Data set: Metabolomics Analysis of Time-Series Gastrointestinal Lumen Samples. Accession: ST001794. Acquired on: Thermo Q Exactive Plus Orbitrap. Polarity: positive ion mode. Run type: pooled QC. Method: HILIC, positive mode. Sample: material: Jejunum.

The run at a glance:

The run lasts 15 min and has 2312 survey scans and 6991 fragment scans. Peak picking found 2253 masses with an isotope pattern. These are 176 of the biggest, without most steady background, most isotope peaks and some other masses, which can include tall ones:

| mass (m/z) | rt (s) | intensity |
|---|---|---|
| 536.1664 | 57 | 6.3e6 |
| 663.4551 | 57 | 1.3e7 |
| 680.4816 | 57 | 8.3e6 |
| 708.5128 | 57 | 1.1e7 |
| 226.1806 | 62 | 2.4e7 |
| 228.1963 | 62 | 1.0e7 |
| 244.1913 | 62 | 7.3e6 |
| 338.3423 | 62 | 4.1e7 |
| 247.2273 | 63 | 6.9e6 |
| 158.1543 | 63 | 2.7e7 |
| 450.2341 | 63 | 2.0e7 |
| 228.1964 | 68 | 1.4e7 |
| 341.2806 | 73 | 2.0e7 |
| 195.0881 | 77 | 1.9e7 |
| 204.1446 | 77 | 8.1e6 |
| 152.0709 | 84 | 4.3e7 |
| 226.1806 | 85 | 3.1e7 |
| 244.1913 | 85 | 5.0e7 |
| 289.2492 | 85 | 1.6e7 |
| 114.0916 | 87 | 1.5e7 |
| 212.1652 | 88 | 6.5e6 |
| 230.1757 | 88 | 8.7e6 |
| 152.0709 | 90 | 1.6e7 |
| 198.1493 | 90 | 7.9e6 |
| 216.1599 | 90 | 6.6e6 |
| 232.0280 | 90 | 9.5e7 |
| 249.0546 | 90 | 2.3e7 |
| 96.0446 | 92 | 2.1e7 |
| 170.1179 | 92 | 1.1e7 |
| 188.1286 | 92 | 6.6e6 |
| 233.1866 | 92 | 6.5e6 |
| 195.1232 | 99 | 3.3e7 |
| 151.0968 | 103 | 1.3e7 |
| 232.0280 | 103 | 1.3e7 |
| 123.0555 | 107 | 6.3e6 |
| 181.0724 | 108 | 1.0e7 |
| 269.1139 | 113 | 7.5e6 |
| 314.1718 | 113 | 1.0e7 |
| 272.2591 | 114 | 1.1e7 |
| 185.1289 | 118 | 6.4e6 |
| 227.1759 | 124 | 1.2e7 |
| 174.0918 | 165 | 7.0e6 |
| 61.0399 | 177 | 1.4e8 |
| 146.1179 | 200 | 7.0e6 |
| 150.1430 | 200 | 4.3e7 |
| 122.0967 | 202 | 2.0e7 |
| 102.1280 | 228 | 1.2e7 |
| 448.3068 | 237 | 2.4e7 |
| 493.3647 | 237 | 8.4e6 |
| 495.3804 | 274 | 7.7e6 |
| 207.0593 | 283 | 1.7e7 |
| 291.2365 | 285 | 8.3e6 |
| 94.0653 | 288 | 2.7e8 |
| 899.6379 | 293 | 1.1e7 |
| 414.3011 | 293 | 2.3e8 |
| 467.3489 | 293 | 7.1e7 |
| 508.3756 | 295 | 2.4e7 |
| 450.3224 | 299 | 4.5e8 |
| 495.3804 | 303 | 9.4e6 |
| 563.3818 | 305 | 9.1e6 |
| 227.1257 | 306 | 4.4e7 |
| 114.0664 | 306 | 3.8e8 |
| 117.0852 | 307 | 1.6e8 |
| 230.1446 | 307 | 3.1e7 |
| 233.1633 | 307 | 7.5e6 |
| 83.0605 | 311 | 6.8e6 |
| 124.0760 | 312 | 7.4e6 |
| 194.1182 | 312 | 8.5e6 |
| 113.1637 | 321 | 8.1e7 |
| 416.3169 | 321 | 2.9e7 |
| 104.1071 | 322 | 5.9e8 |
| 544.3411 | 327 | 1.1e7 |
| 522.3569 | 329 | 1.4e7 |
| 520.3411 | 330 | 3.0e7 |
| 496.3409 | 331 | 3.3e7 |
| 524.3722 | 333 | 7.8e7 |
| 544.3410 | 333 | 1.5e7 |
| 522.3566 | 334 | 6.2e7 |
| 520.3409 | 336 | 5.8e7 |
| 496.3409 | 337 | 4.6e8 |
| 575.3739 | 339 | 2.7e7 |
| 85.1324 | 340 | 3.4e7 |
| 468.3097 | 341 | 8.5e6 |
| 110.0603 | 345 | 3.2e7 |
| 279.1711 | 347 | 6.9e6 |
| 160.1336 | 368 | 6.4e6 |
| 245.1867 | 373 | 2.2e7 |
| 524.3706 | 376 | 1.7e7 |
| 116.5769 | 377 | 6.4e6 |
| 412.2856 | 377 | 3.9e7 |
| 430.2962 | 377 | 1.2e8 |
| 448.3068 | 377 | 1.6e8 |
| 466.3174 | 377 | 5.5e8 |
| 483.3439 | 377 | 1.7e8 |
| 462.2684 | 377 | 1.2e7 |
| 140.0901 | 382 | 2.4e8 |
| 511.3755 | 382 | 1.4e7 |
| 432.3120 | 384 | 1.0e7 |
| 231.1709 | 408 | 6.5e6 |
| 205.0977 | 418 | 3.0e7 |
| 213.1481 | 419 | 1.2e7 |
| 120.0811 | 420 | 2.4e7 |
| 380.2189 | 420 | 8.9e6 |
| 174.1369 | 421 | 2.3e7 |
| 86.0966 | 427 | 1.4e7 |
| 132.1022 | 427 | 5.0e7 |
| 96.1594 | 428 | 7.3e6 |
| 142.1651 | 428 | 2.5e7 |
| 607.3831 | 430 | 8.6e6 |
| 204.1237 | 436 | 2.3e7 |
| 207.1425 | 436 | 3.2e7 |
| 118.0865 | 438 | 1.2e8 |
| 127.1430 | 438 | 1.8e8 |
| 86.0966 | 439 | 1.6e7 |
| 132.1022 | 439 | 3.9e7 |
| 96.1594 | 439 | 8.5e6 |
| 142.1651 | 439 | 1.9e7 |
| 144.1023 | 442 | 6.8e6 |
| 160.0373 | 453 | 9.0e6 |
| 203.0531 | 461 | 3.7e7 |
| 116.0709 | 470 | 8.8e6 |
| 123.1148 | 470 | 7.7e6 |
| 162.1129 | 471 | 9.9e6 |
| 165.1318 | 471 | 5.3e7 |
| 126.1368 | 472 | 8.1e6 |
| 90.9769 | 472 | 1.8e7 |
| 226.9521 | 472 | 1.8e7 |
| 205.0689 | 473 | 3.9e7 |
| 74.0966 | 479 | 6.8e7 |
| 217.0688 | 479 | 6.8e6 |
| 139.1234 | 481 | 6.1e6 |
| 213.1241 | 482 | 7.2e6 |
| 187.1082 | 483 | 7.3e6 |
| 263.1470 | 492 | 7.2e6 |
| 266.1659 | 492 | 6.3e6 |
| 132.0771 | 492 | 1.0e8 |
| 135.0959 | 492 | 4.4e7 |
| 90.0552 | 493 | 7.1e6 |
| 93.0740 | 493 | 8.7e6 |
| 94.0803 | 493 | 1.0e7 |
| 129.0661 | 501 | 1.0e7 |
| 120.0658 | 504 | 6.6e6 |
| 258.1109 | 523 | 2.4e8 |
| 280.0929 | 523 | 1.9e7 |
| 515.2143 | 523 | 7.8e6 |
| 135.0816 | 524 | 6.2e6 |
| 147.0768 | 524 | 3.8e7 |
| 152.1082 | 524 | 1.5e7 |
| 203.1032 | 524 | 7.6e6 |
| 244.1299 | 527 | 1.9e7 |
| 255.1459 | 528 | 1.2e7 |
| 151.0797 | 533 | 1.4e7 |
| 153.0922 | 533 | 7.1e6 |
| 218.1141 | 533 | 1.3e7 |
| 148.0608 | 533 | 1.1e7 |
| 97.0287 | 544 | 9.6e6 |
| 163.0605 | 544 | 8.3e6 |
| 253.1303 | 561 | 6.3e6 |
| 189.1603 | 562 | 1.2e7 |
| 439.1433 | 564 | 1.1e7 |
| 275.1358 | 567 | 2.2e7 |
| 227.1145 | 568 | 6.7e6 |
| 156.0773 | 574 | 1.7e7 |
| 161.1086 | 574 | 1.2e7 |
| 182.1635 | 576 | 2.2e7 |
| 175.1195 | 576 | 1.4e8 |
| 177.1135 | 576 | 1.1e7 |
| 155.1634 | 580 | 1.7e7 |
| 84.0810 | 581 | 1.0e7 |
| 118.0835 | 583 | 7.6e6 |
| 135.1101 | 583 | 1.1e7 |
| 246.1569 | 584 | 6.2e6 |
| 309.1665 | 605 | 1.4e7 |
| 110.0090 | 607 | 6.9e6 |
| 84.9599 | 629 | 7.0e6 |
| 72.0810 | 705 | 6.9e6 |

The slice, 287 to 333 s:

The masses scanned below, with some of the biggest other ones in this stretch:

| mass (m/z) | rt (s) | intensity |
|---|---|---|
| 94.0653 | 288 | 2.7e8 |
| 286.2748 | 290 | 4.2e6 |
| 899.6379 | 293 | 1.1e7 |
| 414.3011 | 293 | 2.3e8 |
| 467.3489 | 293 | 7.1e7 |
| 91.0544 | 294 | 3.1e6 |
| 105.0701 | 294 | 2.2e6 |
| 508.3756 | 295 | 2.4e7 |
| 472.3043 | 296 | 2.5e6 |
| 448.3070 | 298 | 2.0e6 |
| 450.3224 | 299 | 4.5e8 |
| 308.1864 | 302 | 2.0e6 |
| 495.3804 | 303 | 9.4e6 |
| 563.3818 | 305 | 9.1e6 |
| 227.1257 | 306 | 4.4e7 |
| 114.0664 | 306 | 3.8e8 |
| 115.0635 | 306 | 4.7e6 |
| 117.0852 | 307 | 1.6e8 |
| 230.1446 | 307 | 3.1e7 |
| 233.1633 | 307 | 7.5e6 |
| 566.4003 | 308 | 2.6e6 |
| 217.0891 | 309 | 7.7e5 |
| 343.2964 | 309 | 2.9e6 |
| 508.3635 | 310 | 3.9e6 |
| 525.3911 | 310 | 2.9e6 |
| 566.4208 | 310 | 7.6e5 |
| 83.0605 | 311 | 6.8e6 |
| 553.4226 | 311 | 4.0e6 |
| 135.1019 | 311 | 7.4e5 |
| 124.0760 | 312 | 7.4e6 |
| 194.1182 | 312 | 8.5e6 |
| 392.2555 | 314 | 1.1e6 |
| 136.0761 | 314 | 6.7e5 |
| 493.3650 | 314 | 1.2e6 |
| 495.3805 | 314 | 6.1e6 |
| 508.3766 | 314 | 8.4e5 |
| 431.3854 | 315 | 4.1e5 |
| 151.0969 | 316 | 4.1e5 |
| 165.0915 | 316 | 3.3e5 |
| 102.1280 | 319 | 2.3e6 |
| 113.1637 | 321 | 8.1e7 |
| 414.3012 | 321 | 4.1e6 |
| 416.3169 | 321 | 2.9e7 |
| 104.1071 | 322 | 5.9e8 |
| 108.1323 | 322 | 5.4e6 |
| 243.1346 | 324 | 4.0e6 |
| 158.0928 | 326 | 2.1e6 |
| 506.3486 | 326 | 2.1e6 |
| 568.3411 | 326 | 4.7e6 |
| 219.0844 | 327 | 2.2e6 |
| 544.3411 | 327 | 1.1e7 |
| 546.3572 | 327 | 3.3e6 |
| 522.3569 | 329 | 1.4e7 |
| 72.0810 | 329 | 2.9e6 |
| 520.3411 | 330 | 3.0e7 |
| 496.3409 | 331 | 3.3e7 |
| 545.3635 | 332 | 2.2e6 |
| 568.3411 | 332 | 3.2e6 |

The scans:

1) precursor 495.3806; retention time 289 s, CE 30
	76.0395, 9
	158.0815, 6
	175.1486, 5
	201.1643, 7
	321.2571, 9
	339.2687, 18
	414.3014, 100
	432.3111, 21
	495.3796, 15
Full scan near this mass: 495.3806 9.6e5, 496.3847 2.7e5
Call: Likely formula C28H47NO5 ([M+NH4]+, ion C28H51N2O5+). (p = 0.74).
Candidates for C28H47NO5 [M+NH4]+, with the chance of each:
6% CCOC(=O)CNC(=O)CCC(C)C1CCC2C3CCC4CC(O)CCC4(C)C3CC(O)C12C
6% CCOC(=O)CNC(=O)CCC(C)C1CCC2C3C(O)CC4CC(O)CCC4(C)C3CCC12C
3% CCOC1CCC2(C)C(C1)CC(O)C1C2CCC2(C)C(C(C)CCC(=O)NCC(=O)O)CCC12 (in silico)
85% not listed
Peak formulas, by exact mass:
76.0395 C2H6NO2+
158.0815 C7H12NO3+
175.1486 C13H19+
201.1643 C15H21+
414.3014 C26H40NO3+
432.3111 C26H42NO4+
495.3796 C28H51N2O5+ precursor

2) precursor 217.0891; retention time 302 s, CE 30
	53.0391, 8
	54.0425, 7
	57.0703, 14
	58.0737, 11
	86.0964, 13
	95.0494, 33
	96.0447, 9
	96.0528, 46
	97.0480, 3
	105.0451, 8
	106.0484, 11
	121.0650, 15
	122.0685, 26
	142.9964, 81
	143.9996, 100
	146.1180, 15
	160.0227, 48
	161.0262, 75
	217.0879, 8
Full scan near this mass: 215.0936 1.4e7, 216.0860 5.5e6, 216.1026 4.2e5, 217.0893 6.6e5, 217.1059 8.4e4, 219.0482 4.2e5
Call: Reads as magnesium adduct ion (MgC4H16N3O4Na+). (p = 0.55)

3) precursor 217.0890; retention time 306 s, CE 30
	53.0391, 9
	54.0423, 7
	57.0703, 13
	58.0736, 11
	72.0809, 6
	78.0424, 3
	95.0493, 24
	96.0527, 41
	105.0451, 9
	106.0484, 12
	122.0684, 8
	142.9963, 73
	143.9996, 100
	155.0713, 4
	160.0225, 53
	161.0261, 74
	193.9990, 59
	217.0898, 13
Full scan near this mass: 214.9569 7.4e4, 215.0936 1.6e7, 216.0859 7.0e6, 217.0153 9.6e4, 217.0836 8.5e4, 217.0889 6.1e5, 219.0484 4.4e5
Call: Reads as magnesium adduct ion (MgC4H16N3O4Na+). (p = 0.55)

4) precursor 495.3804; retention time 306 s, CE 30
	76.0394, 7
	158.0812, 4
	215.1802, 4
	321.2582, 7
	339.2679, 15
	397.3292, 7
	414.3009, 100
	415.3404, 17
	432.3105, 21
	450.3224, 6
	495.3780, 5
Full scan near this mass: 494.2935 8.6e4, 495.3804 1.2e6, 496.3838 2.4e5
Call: Likely formula C28H47NO5 ([M+NH4]+, ion C28H51N2O5+). (p = 0.73).
Candidates for C28H47NO5 [M+NH4]+, with the chance of each:
6% CCOC(=O)CNC(=O)CCC(C)C1CCC2C3CCC4CC(O)CCC4(C)C3CC(O)C12C
6% CCOC(=O)CNC(=O)CCC(C)C1CCC2C3C(O)CC4CC(O)CCC4(C)C3CCC12C
3% CCOC1CCC2(C)C(C1)CC(O)C1C2CCC2(C)C(C(C)CCC(=O)NCC(=O)O)CCC12 (in silico)
85% not listed
Peak formulas, by exact mass:
76.0394 C2H6NO2+
215.1802 C16H23+
414.3009 C26H40NO3+
450.3224 C26H44NO5+ (C2H7N lost)
495.3780 C28H51N2O5+ precursor

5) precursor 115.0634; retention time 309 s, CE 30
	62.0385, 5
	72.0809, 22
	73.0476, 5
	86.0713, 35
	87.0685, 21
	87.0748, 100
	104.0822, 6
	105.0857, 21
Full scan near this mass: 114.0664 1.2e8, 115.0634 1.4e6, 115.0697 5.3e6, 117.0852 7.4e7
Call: Formula: undetermined. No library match. The spectrum may be mixed.

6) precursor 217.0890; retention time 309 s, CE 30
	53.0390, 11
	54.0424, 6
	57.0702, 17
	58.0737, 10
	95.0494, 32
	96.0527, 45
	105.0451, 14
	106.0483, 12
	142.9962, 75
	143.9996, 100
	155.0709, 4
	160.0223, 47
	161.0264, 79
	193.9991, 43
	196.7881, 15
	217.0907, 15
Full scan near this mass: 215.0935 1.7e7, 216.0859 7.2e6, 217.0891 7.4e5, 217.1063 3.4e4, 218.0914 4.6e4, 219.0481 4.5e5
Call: Reads as magnesium adduct ion (MgC4H16N3O4Na+). (p = 0.55)

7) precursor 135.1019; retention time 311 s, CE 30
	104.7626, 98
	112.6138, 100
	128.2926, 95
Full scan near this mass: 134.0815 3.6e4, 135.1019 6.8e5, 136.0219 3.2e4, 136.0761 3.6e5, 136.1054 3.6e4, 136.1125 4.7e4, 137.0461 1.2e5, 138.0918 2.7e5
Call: Ion formula C6H15O3+; adduct and structure open. This scan alone may not settle the call. Much of the strong signal is not assigned to this ion.

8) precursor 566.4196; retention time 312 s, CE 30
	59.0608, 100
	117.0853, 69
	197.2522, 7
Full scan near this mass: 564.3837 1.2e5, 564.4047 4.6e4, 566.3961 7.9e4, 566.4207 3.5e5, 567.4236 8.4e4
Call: Ion formula probably C31H56N3O6+. Another ion of the same compound would help confirm this. (p = 0.59).
Peak formulas, by exact mass:
59.0608 C2H7N2+

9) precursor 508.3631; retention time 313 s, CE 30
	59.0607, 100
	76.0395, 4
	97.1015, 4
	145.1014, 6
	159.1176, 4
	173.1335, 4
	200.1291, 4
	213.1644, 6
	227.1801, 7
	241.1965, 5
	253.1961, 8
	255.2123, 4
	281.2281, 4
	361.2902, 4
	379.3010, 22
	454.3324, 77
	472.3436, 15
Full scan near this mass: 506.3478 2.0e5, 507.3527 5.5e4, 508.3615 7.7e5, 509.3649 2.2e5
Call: Likely formula C29H49NO6 ([M+H]+, ion C29H50NO6+). (p = 0.96).
Candidates for C29H49NO6 [M+H]+, with the chance of each:
12% CC(CCCC(C)C1CCC2C3C(O)CC4CC(O)CCC4(C)C3CC(O)C12C)C(=O)NCC(=O)O (in silico)
88% not listed
Peak formulas, by exact mass:
76.0395 C2H6NO2+
145.1014 C11H13+
159.1176 C12H15+
213.1644 C16H21+
227.1801 C17H23+
241.1965 C18H25+
253.1961 C19H25+
255.2123 C19H27+
379.3010 C27H39O+
454.3324 C29H44NO3+ (3 H2O lost)
472.3436 C29H46NO4+ (2 H2O lost)

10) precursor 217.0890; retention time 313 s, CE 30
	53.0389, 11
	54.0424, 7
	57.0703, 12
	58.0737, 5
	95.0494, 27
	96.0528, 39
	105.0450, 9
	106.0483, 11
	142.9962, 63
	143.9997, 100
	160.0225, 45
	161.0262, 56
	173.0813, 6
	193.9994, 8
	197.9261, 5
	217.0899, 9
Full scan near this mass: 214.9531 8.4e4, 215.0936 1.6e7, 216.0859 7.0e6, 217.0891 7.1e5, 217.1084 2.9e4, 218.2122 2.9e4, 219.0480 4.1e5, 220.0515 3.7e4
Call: Reads as magnesium adduct ion (MgC4H16N3O4Na+). (p = 0.55)

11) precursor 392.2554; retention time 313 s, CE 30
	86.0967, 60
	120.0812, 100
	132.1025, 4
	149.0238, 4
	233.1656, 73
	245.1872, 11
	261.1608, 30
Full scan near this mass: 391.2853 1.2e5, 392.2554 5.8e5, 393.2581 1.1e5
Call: Tentatively Phe-Leu-Ile, CCC(C)C(NC(=O)C(CC(C)C)NC(=O)C(N)Cc1ccccc1)C(=O)O or a related isomer (C21H33N3O4, [M+H]+). (p = 0.52).
Peak formulas, by exact mass:
86.0967 C5H12N+
120.0812 C8H10N+
233.1656 C14H21N2O+ (C7H13NO3 lost)
245.1872 C12H25N2O3+ (C9H9NO lost)
261.1608 C15H21N2O2+ (C6H13NO2 lost)

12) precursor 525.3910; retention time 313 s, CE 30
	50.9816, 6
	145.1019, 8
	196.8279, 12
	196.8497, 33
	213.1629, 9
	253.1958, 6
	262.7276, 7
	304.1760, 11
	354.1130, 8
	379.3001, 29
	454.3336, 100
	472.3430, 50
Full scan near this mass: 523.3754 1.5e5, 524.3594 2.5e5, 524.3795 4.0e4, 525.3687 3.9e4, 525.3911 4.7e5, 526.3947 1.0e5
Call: Appears at about the same time as scan 9, and together they fit one molecule, C29H49NO6, as [M+H]+ there and [M+NH4]+ here. The ion is then C29H53N2O6+.
Peak formulas, by exact mass:
145.1019 C11H13+
253.1958 C19H25+
304.1760 C14H26NO6+
379.3001 C27H39O+
454.3336 C29H44NO3+
472.3430 C29H46NO4+ (2 H2O + NH3 lost)

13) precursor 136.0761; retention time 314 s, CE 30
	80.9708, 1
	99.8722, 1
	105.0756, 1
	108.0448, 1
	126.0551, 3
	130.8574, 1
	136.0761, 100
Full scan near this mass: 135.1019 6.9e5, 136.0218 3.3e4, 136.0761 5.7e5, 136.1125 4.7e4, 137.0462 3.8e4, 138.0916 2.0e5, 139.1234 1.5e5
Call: Ion formula C8H10NO+; adduct and structure open. This scan alone may not settle the call.

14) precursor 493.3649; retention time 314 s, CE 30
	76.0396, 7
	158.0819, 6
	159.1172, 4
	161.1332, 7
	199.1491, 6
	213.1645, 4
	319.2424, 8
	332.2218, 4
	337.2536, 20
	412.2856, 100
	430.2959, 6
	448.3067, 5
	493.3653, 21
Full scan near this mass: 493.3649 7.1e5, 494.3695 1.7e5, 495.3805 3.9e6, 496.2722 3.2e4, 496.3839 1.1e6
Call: Best formula C28H48N2O5 as [M+H]+; not identified further.
Peak formulas, by exact mass:
76.0396 C2H6NO2+
158.0819 C7H12NO3+
159.1172 C12H15+
161.1332 C12H17+
199.1491 C15H19+
213.1645 C16H21+
412.2856 C26H38NO3+
430.2959 C26H40NO4+
448.3067 C26H42NO5+ (C2H7N lost)
493.3653 C28H49N2O5+ precursor

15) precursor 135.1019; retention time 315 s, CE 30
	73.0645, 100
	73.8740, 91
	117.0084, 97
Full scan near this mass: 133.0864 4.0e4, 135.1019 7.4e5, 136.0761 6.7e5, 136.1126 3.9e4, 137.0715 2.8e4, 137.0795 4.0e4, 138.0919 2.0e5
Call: Likely formula C6H14O3 ([M+H]+, ion C6H15O3+).

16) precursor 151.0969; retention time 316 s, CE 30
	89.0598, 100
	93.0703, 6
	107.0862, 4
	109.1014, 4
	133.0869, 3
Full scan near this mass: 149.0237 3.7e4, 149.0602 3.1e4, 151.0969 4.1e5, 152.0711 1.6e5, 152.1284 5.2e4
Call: [M+H]+ of C6H14O4; best candidate, uncertain: Triethylene glycol, OCCOCCOCCO. (p = 0.59). Likely class: Organooxygen compounds.
Candidates for C6H14O4 [M+H]+, with the chance of each:
59% Triethylene glycol, OCCOCCOCCO
6% 1,2-bis(methoxymethoxy)ethane, COCOCCOCOC
35% not listed
Peak formulas, by exact mass:
89.0598 C4H9O2+ (C2H6O2 lost)

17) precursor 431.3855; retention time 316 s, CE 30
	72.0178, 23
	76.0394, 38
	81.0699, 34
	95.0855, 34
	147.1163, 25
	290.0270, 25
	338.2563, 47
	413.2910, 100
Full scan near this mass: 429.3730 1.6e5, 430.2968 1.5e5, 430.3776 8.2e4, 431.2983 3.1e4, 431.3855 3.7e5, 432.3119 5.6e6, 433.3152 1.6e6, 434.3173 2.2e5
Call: Small ions: 95.0855 C7H11+, 81.0699 C6H9+, 76.0394 C2H6NO2+. Formula: undetermined. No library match.

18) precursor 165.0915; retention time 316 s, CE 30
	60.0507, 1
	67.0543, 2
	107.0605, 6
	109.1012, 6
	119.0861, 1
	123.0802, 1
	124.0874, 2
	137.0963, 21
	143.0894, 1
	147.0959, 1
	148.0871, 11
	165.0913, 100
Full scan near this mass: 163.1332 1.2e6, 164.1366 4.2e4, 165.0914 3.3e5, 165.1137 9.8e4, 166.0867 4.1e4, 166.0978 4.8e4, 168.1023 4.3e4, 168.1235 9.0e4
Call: [M+H]+ of C10H12O2; best candidate, uncertain: Duroquinone, CC1=C(C)C(=O)C(C)=C(C)C1=O. (p = 0.59).
Candidates for C10H12O2 [M+H]+, with the chance of each:
59% Duroquinone, CC1=C(C)C(=O)C(C)=C(C)C1=O
4% CC1=C2CCC(C)C=C2OC1=O
37% not listed
Peak formulas, by exact mass:
67.0543 C5H7+ (C5H6O2 lost)
109.1012 C8H13+ (C2O2 lost)
119.0861 C9H11+ (CH2O2 lost)
123.0802 C8H11O+ (C2H2O lost)
137.0963 C9H13O+ (CO lost)
165.0913 C10H13O2+ precursor

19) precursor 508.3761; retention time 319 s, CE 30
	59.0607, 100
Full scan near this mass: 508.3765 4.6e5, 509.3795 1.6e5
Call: Ion formula probably C28H50N3O5+. Another ion of the same compound would help confirm this. (p = 0.79).
Peak formulas, by exact mass:
59.0607 C2H7N2+

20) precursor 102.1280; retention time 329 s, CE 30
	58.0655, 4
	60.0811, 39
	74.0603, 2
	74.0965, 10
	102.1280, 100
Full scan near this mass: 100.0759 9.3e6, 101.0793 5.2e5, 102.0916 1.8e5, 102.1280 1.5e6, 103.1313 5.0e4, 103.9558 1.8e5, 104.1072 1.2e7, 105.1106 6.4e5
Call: Ion formula C6H16N+; adduct and structure open. (p = 1.00).
Peak formulas, by exact mass:
58.0655 C3H8N+ (C3H8 lost)
60.0811 C3H10N+ (C3H6 lost)
74.0965 C4H12N+ (C2H4 lost)
102.1280 C6H16N+ precursor

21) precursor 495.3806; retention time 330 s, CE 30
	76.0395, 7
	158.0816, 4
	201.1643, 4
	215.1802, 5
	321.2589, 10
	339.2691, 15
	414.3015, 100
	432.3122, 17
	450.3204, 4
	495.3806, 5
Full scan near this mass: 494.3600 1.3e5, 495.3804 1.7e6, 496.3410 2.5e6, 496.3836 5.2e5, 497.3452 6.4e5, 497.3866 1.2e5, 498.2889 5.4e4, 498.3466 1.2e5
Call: Likely formula C28H47NO5 ([M+NH4]+, ion C28H51N2O5+). (p = 0.74).
Candidates for C28H47NO5 [M+NH4]+, with the chance of each:
6% CCOC(=O)CNC(=O)CCC(C)C1CCC2C3CCC4CC(O)CCC4(C)C3CC(O)C12C
6% CCOC(=O)CNC(=O)CCC(C)C1CCC2C3C(O)CC4CC(O)CCC4(C)C3CCC12C
3% CCOC1CCC2(C)C(C1)CC(O)C1C2CCC2(C)C(C(C)CCC(=O)NCC(=O)O)CCC12 (in silico)
85% not listed
Peak formulas, by exact mass:
76.0395 C2H6NO2+
158.0816 C7H12NO3+
215.1802 C16H23+
414.3015 C26H40NO3+
432.3122 C26H42NO4+
495.3806 C28H51N2O5+ precursor

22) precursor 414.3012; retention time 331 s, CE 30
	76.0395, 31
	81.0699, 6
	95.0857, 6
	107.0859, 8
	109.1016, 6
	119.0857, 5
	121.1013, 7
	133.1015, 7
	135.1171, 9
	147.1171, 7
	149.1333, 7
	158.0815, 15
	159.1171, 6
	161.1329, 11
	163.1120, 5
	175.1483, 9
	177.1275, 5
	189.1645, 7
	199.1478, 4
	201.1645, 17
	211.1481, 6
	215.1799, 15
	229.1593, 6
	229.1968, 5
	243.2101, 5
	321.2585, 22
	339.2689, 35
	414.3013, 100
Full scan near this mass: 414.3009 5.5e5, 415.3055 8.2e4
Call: Ion formula C26H40NO3+; adduct and structure open. (p = 1.00).
Peak formulas, by exact mass:
76.0395 C2H6NO2+
81.0699 C6H9+
95.0857 C7H11+
107.0859 C8H11+
109.1016 C8H13+
119.0857 C9H11+
121.1013 C9H13+
133.1015 C10H13+
135.1171 C10H15+
147.1171 C11H15+
149.1333 C11H17+
158.0815 C7H12NO3+
159.1171 C12H15+
161.1329 C12H17+
163.1120 C11H15O+
175.1483 C13H19+
177.1275 C12H17O+
189.1645 C14H21+
199.1478 C15H19+
201.1645 C15H21+
211.1481 C16H19+
215.1799 C16H23+ (C10H17NO3 lost)
229.1593 C16H21O+ (C10H19NO2 lost)
321.2585 C24H33+ (C2H7NO3 lost)
339.2689 C24H35O+ (C2H5NO2 lost)
414.3013 C26H40NO3+ precursor

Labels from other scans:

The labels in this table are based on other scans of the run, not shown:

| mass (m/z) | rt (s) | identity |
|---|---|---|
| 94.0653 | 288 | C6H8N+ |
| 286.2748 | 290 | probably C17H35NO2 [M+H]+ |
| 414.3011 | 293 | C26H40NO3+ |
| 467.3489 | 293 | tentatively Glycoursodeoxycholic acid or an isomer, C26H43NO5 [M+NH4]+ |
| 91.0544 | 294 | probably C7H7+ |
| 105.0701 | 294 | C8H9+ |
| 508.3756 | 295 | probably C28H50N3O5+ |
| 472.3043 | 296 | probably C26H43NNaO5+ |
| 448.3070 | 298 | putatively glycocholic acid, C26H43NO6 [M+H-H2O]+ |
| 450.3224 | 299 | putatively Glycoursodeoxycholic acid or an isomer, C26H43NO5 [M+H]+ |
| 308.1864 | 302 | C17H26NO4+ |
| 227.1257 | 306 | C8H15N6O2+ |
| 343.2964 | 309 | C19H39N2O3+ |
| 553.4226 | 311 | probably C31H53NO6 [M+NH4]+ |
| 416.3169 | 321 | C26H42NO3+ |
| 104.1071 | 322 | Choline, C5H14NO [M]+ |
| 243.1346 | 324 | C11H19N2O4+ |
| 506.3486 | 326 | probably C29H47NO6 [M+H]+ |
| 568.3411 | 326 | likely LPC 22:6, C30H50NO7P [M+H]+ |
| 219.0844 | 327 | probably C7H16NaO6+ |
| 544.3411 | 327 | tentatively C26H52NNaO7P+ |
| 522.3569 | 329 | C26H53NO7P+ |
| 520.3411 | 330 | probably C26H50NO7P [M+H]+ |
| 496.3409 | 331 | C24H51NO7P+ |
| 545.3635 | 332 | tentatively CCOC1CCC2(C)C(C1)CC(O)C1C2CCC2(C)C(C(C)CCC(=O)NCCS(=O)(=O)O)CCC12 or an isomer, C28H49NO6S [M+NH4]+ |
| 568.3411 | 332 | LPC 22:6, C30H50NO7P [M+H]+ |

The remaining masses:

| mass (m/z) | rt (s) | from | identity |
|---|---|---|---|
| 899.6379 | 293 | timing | probably [2M+H]+ of the molecule that gives 467.3489 (tentatively Glycoursodeoxycholic acid or an isomer) |
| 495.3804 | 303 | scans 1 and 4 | probably C28H47NO5 [M+NH4]+ |
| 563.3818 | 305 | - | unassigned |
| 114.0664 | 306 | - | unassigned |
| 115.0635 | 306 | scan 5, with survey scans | probably an isotope peak of 114.0664 |
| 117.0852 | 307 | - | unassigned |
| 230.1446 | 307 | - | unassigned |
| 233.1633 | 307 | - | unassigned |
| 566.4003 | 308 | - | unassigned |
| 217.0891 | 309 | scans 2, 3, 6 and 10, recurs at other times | probably a magnesium adduct ion (perhaps background, or a peak's tail) |
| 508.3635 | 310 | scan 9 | probably C29H49NO6 [M+H]+ |
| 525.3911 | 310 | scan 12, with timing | probably [M+NH4]+ of the molecule that gives 508.3635 (C29H49NO6) |
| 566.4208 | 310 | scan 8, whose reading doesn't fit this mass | unassigned |
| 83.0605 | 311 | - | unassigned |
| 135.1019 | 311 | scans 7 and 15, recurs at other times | probably C6H14O3 [M+H]+ (perhaps background, or a peak's tail) |
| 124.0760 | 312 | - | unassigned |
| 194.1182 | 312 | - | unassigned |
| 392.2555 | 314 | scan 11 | tentatively Phe-Leu-Ile or an isomer, C21H33N3O4 [M+H]+ |
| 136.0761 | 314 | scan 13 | probably C8H10NO+ |
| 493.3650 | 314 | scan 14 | probably C28H48N2O5 [M+H]+ |
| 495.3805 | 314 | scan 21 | probably C28H47NO5 [M+NH4]+ |
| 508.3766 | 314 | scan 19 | tentatively C28H50N3O5+ |
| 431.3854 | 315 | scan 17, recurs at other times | unassigned (perhaps background, or a peak's tail) |
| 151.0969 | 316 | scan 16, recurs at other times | tentatively Triethylene glycol, C6H14O4 [M+H]+, usually a lab contaminant (perhaps background, or a peak's tail) |
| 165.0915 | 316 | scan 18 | tentatively Duroquinone, C10H12O2 [M+H]+ |
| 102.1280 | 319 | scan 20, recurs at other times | C6H16N+ (perhaps background, or a peak's tail) |
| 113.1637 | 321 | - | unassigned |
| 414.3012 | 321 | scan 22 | C26H40NO3+ |
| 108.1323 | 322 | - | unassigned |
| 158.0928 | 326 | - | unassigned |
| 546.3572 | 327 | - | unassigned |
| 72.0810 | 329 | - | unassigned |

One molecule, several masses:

- At 293 s, 2 masses probably come from one molecule, tentatively Glycoursodeoxycholic acid or an isomer (C26H43NO5): 467.3489 [M+NH4]+ and 899.6379 [2M+H]+.
- At 310 s, 2 masses probably come from one molecule, C29H49NO6: 508.3635 [M+H]+ and 525.3911 [M+NH4]+.